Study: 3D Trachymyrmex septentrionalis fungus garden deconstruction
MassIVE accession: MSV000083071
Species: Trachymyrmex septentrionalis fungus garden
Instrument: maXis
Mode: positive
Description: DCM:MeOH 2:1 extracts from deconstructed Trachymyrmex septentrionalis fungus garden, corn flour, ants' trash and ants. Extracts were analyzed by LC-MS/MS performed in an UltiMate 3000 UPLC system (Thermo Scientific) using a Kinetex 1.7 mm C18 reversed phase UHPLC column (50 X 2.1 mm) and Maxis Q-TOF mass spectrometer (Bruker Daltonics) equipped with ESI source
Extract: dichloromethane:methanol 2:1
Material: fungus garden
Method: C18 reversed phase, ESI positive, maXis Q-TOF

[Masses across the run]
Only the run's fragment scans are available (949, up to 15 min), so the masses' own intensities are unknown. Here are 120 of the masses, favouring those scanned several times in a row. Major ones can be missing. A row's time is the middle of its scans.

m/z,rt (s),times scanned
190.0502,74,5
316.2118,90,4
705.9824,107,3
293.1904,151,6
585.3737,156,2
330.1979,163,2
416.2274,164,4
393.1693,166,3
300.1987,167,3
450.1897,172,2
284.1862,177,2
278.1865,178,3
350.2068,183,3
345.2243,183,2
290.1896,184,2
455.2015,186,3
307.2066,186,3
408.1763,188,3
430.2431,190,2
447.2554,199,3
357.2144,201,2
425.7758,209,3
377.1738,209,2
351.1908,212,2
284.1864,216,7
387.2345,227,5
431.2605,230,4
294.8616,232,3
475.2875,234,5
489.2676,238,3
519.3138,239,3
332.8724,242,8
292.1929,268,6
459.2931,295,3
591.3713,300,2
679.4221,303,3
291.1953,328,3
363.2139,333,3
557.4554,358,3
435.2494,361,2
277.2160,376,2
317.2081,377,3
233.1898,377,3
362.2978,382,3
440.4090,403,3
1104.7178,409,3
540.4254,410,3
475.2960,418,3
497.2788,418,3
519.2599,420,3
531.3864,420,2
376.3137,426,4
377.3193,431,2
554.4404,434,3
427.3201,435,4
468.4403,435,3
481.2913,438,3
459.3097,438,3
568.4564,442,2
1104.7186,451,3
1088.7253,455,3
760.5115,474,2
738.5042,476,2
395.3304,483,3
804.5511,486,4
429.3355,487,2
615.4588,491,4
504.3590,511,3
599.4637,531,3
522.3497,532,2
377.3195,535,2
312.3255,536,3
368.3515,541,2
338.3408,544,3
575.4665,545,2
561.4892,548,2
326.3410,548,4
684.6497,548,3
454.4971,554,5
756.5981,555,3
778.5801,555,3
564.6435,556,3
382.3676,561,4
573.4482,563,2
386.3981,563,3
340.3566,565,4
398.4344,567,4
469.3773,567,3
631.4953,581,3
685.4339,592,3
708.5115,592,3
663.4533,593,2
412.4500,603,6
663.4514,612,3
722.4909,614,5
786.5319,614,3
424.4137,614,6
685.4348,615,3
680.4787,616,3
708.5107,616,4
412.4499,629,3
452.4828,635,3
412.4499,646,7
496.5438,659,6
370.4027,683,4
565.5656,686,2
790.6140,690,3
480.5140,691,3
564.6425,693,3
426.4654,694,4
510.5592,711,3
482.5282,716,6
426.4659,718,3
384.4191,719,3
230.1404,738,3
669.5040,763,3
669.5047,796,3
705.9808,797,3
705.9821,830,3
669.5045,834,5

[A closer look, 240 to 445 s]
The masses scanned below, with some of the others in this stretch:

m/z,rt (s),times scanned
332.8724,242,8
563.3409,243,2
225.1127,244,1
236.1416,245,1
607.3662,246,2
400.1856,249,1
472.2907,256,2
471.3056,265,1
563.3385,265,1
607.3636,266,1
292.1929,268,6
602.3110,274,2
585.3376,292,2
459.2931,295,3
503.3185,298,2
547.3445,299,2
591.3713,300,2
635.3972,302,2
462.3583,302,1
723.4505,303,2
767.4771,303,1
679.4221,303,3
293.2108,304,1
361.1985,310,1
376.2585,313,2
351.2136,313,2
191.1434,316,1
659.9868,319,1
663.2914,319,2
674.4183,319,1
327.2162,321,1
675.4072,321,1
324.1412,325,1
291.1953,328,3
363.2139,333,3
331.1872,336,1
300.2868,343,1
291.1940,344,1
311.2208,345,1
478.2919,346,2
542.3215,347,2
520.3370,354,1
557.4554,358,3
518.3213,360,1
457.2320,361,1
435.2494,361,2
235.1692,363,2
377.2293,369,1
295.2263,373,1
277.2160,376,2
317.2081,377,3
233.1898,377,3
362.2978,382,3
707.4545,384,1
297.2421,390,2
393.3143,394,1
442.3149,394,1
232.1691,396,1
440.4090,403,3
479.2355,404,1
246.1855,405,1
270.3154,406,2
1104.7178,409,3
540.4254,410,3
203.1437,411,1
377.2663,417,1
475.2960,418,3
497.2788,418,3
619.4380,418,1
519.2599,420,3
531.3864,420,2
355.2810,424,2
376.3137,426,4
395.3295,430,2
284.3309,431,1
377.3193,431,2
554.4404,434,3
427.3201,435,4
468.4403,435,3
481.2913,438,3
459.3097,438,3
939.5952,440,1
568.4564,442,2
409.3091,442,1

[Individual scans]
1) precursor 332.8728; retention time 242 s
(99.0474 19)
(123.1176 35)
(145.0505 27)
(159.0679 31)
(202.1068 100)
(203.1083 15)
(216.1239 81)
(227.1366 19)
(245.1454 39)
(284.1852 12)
Low-mass fragments fit 123.1176 C9H15+. No confident formula. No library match.

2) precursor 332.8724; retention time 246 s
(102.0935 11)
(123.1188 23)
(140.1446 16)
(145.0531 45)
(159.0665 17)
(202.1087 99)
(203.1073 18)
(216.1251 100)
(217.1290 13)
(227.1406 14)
No confident formula. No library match.

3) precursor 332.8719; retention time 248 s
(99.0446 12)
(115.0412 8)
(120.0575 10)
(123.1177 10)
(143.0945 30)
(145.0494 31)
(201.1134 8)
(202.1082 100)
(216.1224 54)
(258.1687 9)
Low-mass fragments fit 123.1177 C9H15+. No confident formula. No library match.

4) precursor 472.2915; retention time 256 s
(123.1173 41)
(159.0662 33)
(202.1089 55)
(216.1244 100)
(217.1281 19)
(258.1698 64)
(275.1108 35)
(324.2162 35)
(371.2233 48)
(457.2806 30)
Low-mass fragments fit 123.1173 C9H15+. No confident formula. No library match.

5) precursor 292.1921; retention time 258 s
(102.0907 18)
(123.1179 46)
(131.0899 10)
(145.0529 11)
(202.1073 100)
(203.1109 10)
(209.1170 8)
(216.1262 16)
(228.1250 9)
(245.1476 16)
Low-mass fragments fit 123.1179 C9H15+. No confident formula. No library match.

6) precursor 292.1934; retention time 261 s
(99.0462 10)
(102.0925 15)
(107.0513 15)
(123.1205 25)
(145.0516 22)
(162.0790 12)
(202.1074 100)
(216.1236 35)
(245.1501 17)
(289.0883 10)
Low-mass fragments fit 102.0925 C5H12NO+. No confident formula. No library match.

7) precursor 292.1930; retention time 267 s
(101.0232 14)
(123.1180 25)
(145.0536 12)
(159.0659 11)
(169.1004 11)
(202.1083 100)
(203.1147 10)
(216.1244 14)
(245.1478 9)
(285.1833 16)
Low-mass fragments fit 123.1180 C9H15+. No confident formula. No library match.

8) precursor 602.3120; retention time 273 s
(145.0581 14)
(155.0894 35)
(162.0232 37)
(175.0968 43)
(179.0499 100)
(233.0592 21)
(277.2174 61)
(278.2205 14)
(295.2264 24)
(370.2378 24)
C28H48N3O9S+; most likely C28H47N3O9S as [M+H]+. No structure assigned. Likely class: Carboxylic acids and derivatives.
Fragment ions: 155.0894: C9H15S+; 162.0232: C5H8NO3S+; 175.0968: C8H15O4+; 277.2174: C18H29O2+

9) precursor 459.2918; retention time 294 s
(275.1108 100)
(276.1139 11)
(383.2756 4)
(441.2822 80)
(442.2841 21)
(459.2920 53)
C22H44NaO8+; most likely C22H44O8 as [M+Na]+. No structure assigned.
Fragment ions: 275.1108: C10H20NaO7+; 383.2756: C20H40NaO5+ (C2H4O3 lost); 441.2822: C22H42NaO7+ (H2O lost); 459.2920: C22H44NaO8+ precursor

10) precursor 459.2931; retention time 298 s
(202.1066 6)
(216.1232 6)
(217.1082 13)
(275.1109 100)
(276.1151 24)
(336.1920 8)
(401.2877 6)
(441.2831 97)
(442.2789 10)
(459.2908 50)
Losses from the precursor: H2O to 441.2831. Candidate ion formulas, none certain: C23H40N4NaO4+ 0.20. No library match.

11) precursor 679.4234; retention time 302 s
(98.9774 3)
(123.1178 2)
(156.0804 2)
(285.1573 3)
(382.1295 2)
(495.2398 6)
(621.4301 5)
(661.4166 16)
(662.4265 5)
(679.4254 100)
Losses from the precursor: H2O to 661.4166. Low-mass fragments fit 123.1178 C9H15+. No confident formula. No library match.

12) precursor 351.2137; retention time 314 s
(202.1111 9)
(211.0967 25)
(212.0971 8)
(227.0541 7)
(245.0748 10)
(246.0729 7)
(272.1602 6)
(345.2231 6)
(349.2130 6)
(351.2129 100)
Composition C18H32NaO5+; not identified further. This scan alone may not settle the call.

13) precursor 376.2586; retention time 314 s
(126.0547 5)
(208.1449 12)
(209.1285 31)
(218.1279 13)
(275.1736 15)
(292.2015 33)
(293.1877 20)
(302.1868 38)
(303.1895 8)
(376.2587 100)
Tentatively CC(C)(C)C(=O)Nc1cc(NC(=O)C(C)(C)C)cc(NC(=O)C(C)(C)C)c1 (C21H33N3O3, [M+H]+). Likely class: Benzene and substituted derivatives.
Chance of each structure for C21H33N3O3 [M+H]+: CC(C)(C)C(=O)Nc1cc(NC(=O)C(C)(C)C)cc(NC(=O)C(C)(C)C)c1 69%; not listed 31%
Fragment ions: 126.0547: C6H8NO2+; 208.1449: C11H18N3O+; 209.1285: C11H17N2O2+; 292.2015: C16H26N3O2+ (C5H8O lost); 293.1877: C16H25N2O3+ (C5H9N lost); 302.1868: C17H24N3O2+ (C4H10O lost); 376.2587: C21H34N3O3+ precursor

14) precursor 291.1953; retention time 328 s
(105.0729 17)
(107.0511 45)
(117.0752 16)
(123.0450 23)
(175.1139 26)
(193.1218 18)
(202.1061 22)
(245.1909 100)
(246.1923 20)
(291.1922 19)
Composition C18H27O3+; not identified further. This scan alone may not settle the call.

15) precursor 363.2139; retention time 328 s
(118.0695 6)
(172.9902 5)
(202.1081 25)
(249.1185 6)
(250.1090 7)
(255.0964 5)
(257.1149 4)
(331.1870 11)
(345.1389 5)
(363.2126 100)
Best ion formula, uncertain: C19H32NaO5+. This scan alone may not settle the call.

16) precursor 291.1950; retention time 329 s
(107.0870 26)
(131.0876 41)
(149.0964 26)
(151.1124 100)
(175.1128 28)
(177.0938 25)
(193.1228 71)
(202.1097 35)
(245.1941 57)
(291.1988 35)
Composition C18H27O3+; not identified further. This scan alone may not settle the call. Some main peaks are unassigned, so the spectrum may be mixed.

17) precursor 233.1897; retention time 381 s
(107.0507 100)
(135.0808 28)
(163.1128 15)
Best ion formula, uncertain: C16H25O+. This spectrum alone may not be enough to confirm it. Some main peaks are unassigned, so the spectrum may be mixed.

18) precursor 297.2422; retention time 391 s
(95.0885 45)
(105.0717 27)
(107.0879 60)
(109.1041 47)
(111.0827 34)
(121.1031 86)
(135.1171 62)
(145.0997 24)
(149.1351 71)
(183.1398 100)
Composition C18H33O3+; not identified further. This scan alone may not settle the call. Some main peaks are unassigned, so the spectrum may be mixed.

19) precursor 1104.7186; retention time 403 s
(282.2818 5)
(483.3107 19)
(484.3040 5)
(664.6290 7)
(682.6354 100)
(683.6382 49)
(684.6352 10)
[M+H]+ of C54H106NO19P; a weak lead is MIPC-D (C24), CCCCCCCCCCCCCCCCCCCCCC(O)C(O)C(=O)NC(COP(=O)(O)OC1C(O)C(O)C(O)C(O)C1OC1OC(CO)C(O)C(O)C1O)C(O)C(O)CCCCCCCCCCCCCC or something close to it.
Chance of each structure for C54H106NO19P [M+H]+: MIPC-D (C24), CCCCCCCCCCCCCCCCCCCCCC(O)C(O)C(=O)NC(COP(=O)(O)OC1C(O)C(O)C(O)C(O)C1OC1OC(CO)C(O)C(O)C1O)C(O)C(O)CCCCCCCCCCCCCC 16%; not listed 84%
Fragment ions: 282.2818: C18H36NO+; 664.6290: C42H82NO4+; 682.6354: C42H84NO5+

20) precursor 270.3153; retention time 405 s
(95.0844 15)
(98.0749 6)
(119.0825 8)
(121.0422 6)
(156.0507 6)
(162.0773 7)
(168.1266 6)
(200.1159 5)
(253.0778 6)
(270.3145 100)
Composition C18H40N+; not identified further.

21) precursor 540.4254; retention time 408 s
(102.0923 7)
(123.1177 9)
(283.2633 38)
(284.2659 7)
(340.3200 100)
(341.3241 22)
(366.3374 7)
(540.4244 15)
C31H58NO6+; most likely C31H57NO6 as [M+H]+. No structure assigned. Likely class: Fatty Acyls.
Chance of each structure for C31H57NO6 [M+H]+: CCCCCCCCCCCCCCCC(=O)OCCN1C(C)(C)CC(OC(=O)CCC(=O)O)CC1(C)C (in silico) 23%; not listed 77%
Fragment ions: 102.0923: C5H12NO+; 123.1177: C9H15+; 283.2633: C18H35O2+; 340.3200: C21H42NO2+; 366.3374: C23H44NO2+; 540.4244: C31H58NO6+ precursor

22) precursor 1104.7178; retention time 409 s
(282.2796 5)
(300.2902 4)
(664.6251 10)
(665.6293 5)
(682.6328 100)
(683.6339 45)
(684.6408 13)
[M+H]+ of C54H106NO19P; a weak lead is MIPC-D (C24), CCCCCCCCCCCCCCCCCCCCCC(O)C(O)C(=O)NC(COP(=O)(O)OC1C(O)C(O)C(O)C(O)C1OC1OC(CO)C(O)C(O)C1O)C(O)C(O)CCCCCCCCCCCCCC or something close to it.
Chance of each structure for C54H106NO19P [M+H]+: MIPC-D (C24), CCCCCCCCCCCCCCCCCCCCCC(O)C(O)C(=O)NC(COP(=O)(O)OC1C(O)C(O)C(O)C(O)C1OC1OC(CO)C(O)C(O)C1O)C(O)C(O)CCCCCCCCCCCCCC 16%; not listed 84%
Fragment ions: 282.2796: C18H36NO+; 300.2902: C18H38NO2+; 664.6251: C42H82NO4+; 684.6408: C42H87NO3P+

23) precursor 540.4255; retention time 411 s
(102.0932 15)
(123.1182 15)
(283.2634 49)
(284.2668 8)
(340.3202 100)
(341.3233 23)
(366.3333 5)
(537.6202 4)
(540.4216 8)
C31H58NO6+; most likely C31H57NO6 as [M+H]+. No structure assigned.
Chance of each structure for C31H57NO6 [M+H]+: CCCCCCCCCCCCCCCC(=O)OCCN1C(C)(C)CC(OC(=O)CCC(=O)O)CC1(C)C (in silico) 23%; not listed 77%
Fragment ions: 123.1182: C9H15+; 283.2634: C18H35O2+; 340.3202: C21H42NO2+; 540.4216: C31H58NO6+ precursor

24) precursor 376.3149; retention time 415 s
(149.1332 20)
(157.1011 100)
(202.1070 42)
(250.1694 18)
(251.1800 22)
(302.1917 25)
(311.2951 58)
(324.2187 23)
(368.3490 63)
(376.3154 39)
Low-mass fragments fit 157.1011 C12H13+, 149.1332 C11H17+. No confident formula. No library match.

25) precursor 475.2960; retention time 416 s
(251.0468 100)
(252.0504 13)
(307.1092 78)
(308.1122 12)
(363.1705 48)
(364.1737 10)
C28H44O4P+; most likely C28H43O4P as [M+H]+. No structure assigned. Likely class: Organic phosphoric acids and derivatives.
Fragment ions: 251.0468: C12H12O4P+; 307.1092: C16H20O4P+

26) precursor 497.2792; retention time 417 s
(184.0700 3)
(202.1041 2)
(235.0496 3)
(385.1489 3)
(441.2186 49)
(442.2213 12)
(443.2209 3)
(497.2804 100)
Appears at about the same time as scan 25, and together they fit one molecule, C28H43O4P, as [M+H]+ there and [M+Na]+ here. Going by this scan only: C24H41N4O5S+; most likely C24H40N4O5S as [M+H]+. No structure assigned. This scan alone may not settle the call.
Chance of each structure for C24H40N4O5S [M+H]+: Cc1c(C)c(S(=O)(=O)NC(N)=NCCCC(N)C(=O)OC(C)(C)C)c(C)c2c1OC(C)(C)CC2 33%; Cc1c(C)c(S(=O)(=O)NC(N)=NCCCCNC(=O)OC(C)(C)C)c(C)c2c1OC(C)(C)CC2 7%; not listed 60%
Fragment ions: 441.2186: C20H33N4O5S+ (C4H8 lost); 497.2804: C24H41N4O5S+ precursor

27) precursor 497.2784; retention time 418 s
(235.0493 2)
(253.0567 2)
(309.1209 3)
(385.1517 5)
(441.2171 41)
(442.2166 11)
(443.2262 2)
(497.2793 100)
Elutes with scan 25, and together they fit one molecule, C28H43O4P, as [M+H]+ there and [M+Na]+ here. From this scan alone: Tentatively Cc1c(C)c(S(=O)(=O)NC(N)=NCCCC(N)C(=O)OC(C)(C)C)c(C)c2c1OC(C)(C)CC2 (C24H40N4O5S, [M+H]+). This scan alone may not settle the call.
Chance of each structure for C24H40N4O5S [M+H]+: Cc1c(C)c(S(=O)(=O)NC(N)=NCCCC(N)C(=O)OC(C)(C)C)c(C)c2c1OC(C)(C)CC2 52%; not listed 48%
Fragment ions: 235.0493: C6H11N4O4S+; 309.1209: C13H17N4O5+; 441.2171: C20H33N4O5S+ (C4H8 lost); 497.2793: C24H41N4O5S+ precursor

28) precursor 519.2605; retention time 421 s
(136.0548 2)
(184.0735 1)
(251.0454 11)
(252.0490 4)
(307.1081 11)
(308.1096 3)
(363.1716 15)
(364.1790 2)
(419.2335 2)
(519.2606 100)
Elutes with scan 27, and the two masses fit one molecule, C24H40N4O5S, as [M+H]+ there and [M+Na]+ here. The ion is then C24H40N4NaO5S+.
Fragment ions: 136.0548: C3H10N3OS+; 519.2606: C24H40N4NaO5S+ precursor

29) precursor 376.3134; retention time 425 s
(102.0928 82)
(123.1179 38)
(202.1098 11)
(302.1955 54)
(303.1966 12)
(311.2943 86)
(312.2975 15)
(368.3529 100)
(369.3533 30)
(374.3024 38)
Low-mass fragments fit 123.1179 C9H15+, 102.0928 C5H12NO+. No confident formula. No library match.

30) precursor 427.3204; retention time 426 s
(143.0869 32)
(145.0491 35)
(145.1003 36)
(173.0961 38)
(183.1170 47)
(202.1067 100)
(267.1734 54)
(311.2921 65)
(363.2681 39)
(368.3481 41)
Composition C28H43O3+; not identified further. This scan alone may not settle the call.

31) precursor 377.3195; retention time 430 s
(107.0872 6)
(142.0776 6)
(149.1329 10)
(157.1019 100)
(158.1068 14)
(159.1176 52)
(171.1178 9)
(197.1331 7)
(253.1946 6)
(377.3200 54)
Best ion formula, uncertain: C28H41+.
Fragment ions: 149.1329: C11H17+; 157.1019: C12H13+; 159.1176: C12H15+; 171.1178: C13H15+; 197.1331: C15H17+; 253.1946: C19H25+; 377.3200: C28H41+ precursor

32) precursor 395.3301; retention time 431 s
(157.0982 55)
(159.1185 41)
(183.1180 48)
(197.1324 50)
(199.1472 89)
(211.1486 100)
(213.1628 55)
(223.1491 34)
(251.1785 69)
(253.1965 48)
Composition C28H43O+; not identified further.

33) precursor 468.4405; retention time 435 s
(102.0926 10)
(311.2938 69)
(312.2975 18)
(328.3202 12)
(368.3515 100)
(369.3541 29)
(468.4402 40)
[M+H]+ of C29H57NO3; a weak lead is CCCCCCCCCCCCCCCCCC(=O)OCCN1C(C)(C)CC(O)CC1(C)C or something close to it. Likely class: Fatty Acyls.
Fragment ions: 102.0926: C5H12NO+; 311.2938: C20H39O2+; 328.3202: C20H42NO2+; 368.3515: C23H46NO2+; 468.4402: C29H58NO3+ precursor

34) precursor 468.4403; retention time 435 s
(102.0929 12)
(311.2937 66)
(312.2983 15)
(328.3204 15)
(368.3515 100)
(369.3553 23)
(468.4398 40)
[M+H]+ of C29H57NO3; a weak lead is CCCCCCCCCCCCCCCCCC(=O)OCCN1C(C)(C)CC(O)CC1(C)C or something close to it. Likely class: Fatty Acyls.
Fragment ions: 311.2937: C20H39O2+; 328.3204: C20H42NO2+; 368.3515: C23H46NO2+; 468.4398: C29H58NO3+ precursor

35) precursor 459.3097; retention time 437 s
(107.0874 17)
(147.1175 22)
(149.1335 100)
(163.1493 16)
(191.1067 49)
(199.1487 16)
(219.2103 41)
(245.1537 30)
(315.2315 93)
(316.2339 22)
C28H43O5+; most likely C28H42O5 as [M+H]+. No structure assigned.
Chance of each structure for C28H42O5 [M+H]+: Chaxine B, CC(C)C(C)C=CC(C)C1CCC2C(=CC(=O)OC3(C)CCC(O)CC3=O)C(=O)CCC21C 19%; not listed 81%
Fragment ions: 147.1175: C11H15+; 149.1335: C11H17+; 163.1493: C12H19+; 191.1067: C12H15O2+; 199.1487: C15H19+; 219.2103: C16H27+; 245.1537: C16H21O2+; 315.2315: C21H31O2+

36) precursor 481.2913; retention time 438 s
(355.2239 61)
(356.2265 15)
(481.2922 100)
Appears at about the same time as scan 35, and together they fit one molecule, C28H42O5, as [M+H]+ there and [M+Na]+ here. That would make the ion C28H42NaO5+.
Fragment ions: 355.2239: C21H32NaO3+; 481.2922: C28H42NaO5+ precursor

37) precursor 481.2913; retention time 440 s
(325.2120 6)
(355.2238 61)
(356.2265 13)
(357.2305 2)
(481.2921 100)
Comes out with scan 35, and together they fit one molecule, C28H42O5, as [M+H]+ there and [M+Na]+ here. So this ion is probably C28H42NaO5+.
Chance of each structure for C28H42O5 [M+Na]+: Chaxine B, CC(C)C(C)C=CC(C)C1CCC2C(=CC(=O)OC3(C)CCC(O)CC3=O)C(=O)CCC21C 29%; not listed 71%
Fragment ions: 355.2238: C21H32NaO3+; 481.2921: C28H42NaO5+ precursor

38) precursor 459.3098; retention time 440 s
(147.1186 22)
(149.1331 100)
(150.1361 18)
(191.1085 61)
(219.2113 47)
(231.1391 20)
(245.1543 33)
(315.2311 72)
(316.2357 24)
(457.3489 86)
C28H43O5+; most likely C28H42O5 as [M+H]+. No structure assigned. This scan alone may not settle the call.
Chance of each structure for C28H42O5 [M+H]+: Chaxine B, CC(C)C(C)C=CC(C)C1CCC2C(=CC(=O)OC3(C)CCC(O)CC3=O)C(=O)CCC21C 15%; not listed 85%
Fragment ions: 149.1331: C11H17+; 191.1085: C12H15O2+; 219.2113: C16H27+; 231.1391: C15H19O2+; 245.1543: C16H21O2+; 315.2311: C21H31O2+

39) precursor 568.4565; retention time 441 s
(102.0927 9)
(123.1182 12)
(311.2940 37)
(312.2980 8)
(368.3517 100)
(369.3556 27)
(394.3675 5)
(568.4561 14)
C33H62NO6+; most likely C33H61NO6 as [M+H]+. No structure assigned.
Chance of each structure for C33H61NO6 [M+H]+: CCCCCCCCCCCCCCCCCC(=O)OCCN1C(C)(C)CC(OC(=O)CCC(=O)O)CC1(C)C (in silico) 22%; not listed 78%
Fragment ions: 102.0927: C5H12NO+; 123.1182: C9H15+; 311.2940: C20H39O2+; 368.3517: C23H46NO2+; 394.3675: C25H48NO2+; 568.4561: C33H62NO6+ precursor

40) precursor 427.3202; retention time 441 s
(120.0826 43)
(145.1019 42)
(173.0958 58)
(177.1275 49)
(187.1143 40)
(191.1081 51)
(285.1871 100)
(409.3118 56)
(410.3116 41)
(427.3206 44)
Losses from the precursor: H2O to 409.3118. Low-mass fragments fit 145.1019 C11H13+. No confident formula. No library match.

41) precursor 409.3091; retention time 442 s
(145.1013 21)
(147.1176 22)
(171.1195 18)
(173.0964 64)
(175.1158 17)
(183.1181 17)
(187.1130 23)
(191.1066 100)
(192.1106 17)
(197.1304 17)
Best ion formula, uncertain: C28H41O2+.
Fragment ions: 145.1013: C11H13+; 147.1176: C11H15+; 173.0964: C12H13O+; 183.1181: C14H15+; 187.1130: C13H15O+; 191.1066: C12H15O2+

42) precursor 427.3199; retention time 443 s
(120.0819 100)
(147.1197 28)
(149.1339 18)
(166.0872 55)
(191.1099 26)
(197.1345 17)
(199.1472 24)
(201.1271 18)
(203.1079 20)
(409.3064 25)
Low-mass fragments fit 149.1339 C11H17+, 120.0819 C8H10N+. No confident formula. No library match.

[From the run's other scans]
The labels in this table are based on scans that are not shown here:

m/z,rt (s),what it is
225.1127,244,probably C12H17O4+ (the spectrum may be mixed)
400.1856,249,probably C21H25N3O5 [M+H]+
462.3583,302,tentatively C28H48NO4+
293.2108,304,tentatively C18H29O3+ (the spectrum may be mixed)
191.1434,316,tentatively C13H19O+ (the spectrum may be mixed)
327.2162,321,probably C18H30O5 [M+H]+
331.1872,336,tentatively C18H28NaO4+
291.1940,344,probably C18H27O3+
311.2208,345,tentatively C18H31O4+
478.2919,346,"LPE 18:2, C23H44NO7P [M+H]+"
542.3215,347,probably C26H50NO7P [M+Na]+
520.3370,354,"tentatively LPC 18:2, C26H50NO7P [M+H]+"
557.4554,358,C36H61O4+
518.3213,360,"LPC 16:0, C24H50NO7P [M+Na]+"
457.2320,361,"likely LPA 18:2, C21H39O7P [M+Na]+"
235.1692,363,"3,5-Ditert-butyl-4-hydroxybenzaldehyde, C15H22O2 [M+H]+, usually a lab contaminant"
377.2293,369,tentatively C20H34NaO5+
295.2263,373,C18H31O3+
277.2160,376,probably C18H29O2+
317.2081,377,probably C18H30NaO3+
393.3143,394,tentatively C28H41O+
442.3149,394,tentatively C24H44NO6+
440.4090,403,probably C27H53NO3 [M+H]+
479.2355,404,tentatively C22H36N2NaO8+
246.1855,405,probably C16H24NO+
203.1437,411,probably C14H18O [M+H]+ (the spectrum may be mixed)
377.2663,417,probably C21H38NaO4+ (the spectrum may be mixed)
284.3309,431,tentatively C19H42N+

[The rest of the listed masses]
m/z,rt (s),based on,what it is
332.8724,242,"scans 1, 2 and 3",unknown
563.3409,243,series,"probably a PEG-type polymer or detergent, one of a series 44.026 Da apart in neutral mass"
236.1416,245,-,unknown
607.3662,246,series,"probably a PEG-type polymer or detergent, one of a series 44.026 Da apart in neutral mass"
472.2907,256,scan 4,unknown
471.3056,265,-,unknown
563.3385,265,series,"probably a PEG-type polymer or detergent, one of a series 44.026 Da apart in neutral mass"
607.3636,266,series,"probably a PEG-type polymer or detergent, one of a series 44.026 Da apart in neutral mass"
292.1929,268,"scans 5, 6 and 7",unknown
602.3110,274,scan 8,probably C28H47N3O9S [M+H]+
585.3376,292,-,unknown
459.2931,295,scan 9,"probably C22H44O8 [M+Na]+, in a PEG-type series, so probably a contaminant"
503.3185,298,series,"probably a PEG-type polymer or detergent, one of a series 44.026 Da apart in neutral mass"
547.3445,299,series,"probably a PEG-type polymer or detergent, one of a series 44.026 Da apart in neutral mass"
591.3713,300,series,"probably a PEG-type polymer or detergent, one of a series 44.026 Da apart in neutral mass"
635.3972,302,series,"probably a PEG-type polymer or detergent, one of a series 44.026 Da apart in neutral mass"
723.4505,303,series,"probably a PEG-type polymer or detergent, one of a series 44.026 Da apart in neutral mass"
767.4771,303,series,"probably a PEG-type polymer or detergent, one of a series 44.026 Da apart in neutral mass"
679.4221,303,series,"probably a PEG-type polymer or detergent, one of a series 44.026 Da apart in neutral mass"
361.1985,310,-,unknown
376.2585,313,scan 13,"tentatively CC(C)(C)C(=O)Nc1cc(NC(=O)C(C)(C)C)cc(NC(=O)C(C)(C)C)c1, C21H33N3O3 [M+H]+, usually a lab contaminant"
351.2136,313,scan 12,probably C18H32NaO5+
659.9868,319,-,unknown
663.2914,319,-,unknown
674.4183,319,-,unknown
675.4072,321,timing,probably [2M+Na]+ of the molecule that gives 327.2162 (C18H30O5)
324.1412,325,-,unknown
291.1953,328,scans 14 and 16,probably C18H27O3+
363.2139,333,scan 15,tentatively C19H32NaO5+
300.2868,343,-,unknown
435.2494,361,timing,probably [M+H]+ of the molecule that gives 457.2320 (likely LPA 18:2)
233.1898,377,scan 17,tentatively C16H25O+ (the spectrum may be mixed)
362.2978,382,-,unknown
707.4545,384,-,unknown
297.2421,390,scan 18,probably C18H33O3+ (the spectrum may be mixed)
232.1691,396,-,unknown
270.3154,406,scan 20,probably C18H40N+
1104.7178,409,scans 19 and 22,"tentatively MIPC-D (C24) or an isomer, C54H106NO19P [M+H]+"
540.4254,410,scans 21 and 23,probably C31H57NO6 [M+H]+
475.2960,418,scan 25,probably C28H43O4P [M+H]+
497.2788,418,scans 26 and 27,"tentatively Cc1c(C)c(S(=O)(=O)NC(N)=NCCCC(N)C(=O)OC(C)(C)C)c(C)c2c1OC(C)(C)CC2, C24H40N4O5S [M+H]+"
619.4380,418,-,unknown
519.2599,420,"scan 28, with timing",probably [M+Na]+ of the molecule that gives 497.2788 (C24H40N4O5S)
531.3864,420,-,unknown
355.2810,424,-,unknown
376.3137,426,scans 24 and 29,unknown
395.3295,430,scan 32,probably C28H43O+
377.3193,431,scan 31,tentatively C28H41+
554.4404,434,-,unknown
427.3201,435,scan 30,probably C28H43O3+
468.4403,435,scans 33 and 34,"tentatively CCCCCCCCCCCCCCCCCC(=O)OCCN1C(C)(C)CC(O)CC1(C)C or an isomer, C29H57NO3 [M+H]+, usually a lab contaminant"
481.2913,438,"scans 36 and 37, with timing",probably [M+Na]+ of the molecule that gives 459.3097 (C28H42O5)
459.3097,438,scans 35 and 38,probably C28H42O5 [M+H]+
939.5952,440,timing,probably [2M+Na]+ of the molecule that gives 459.3097 (C28H42O5)
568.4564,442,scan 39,probably C33H61NO6 [M+H]+
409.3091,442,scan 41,tentatively C28H41O2+

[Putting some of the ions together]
- At 321 s, 2 masses probably come from one molecule, C18H30O5: 327.2162 [M+H]+ and 675.4072 [2M+Na]+.
- At 361 s, 2 masses probably come from one molecule, likely LPA 18:2 (C21H39O7P): 457.2320 [M+Na]+ and 435.2494 [M+H]+.
- At 418 s, 2 masses probably come from one molecule, tentatively Cc1c(C)c(S(=O)(=O)NC(N)=NCCCC(N)C(=O)OC(C)(C)C)c(C)c2c1OC(C)(C)CC2 (C24H40N4O5S): 497.2788 [M+H]+ and 519.2599 [M+Na]+.
- At 438 s, 3 masses probably come from one molecule, C28H42O5: 459.3097 [M+H]+, 481.2913 [M+Na]+ and 939.5952 [2M+Na]+.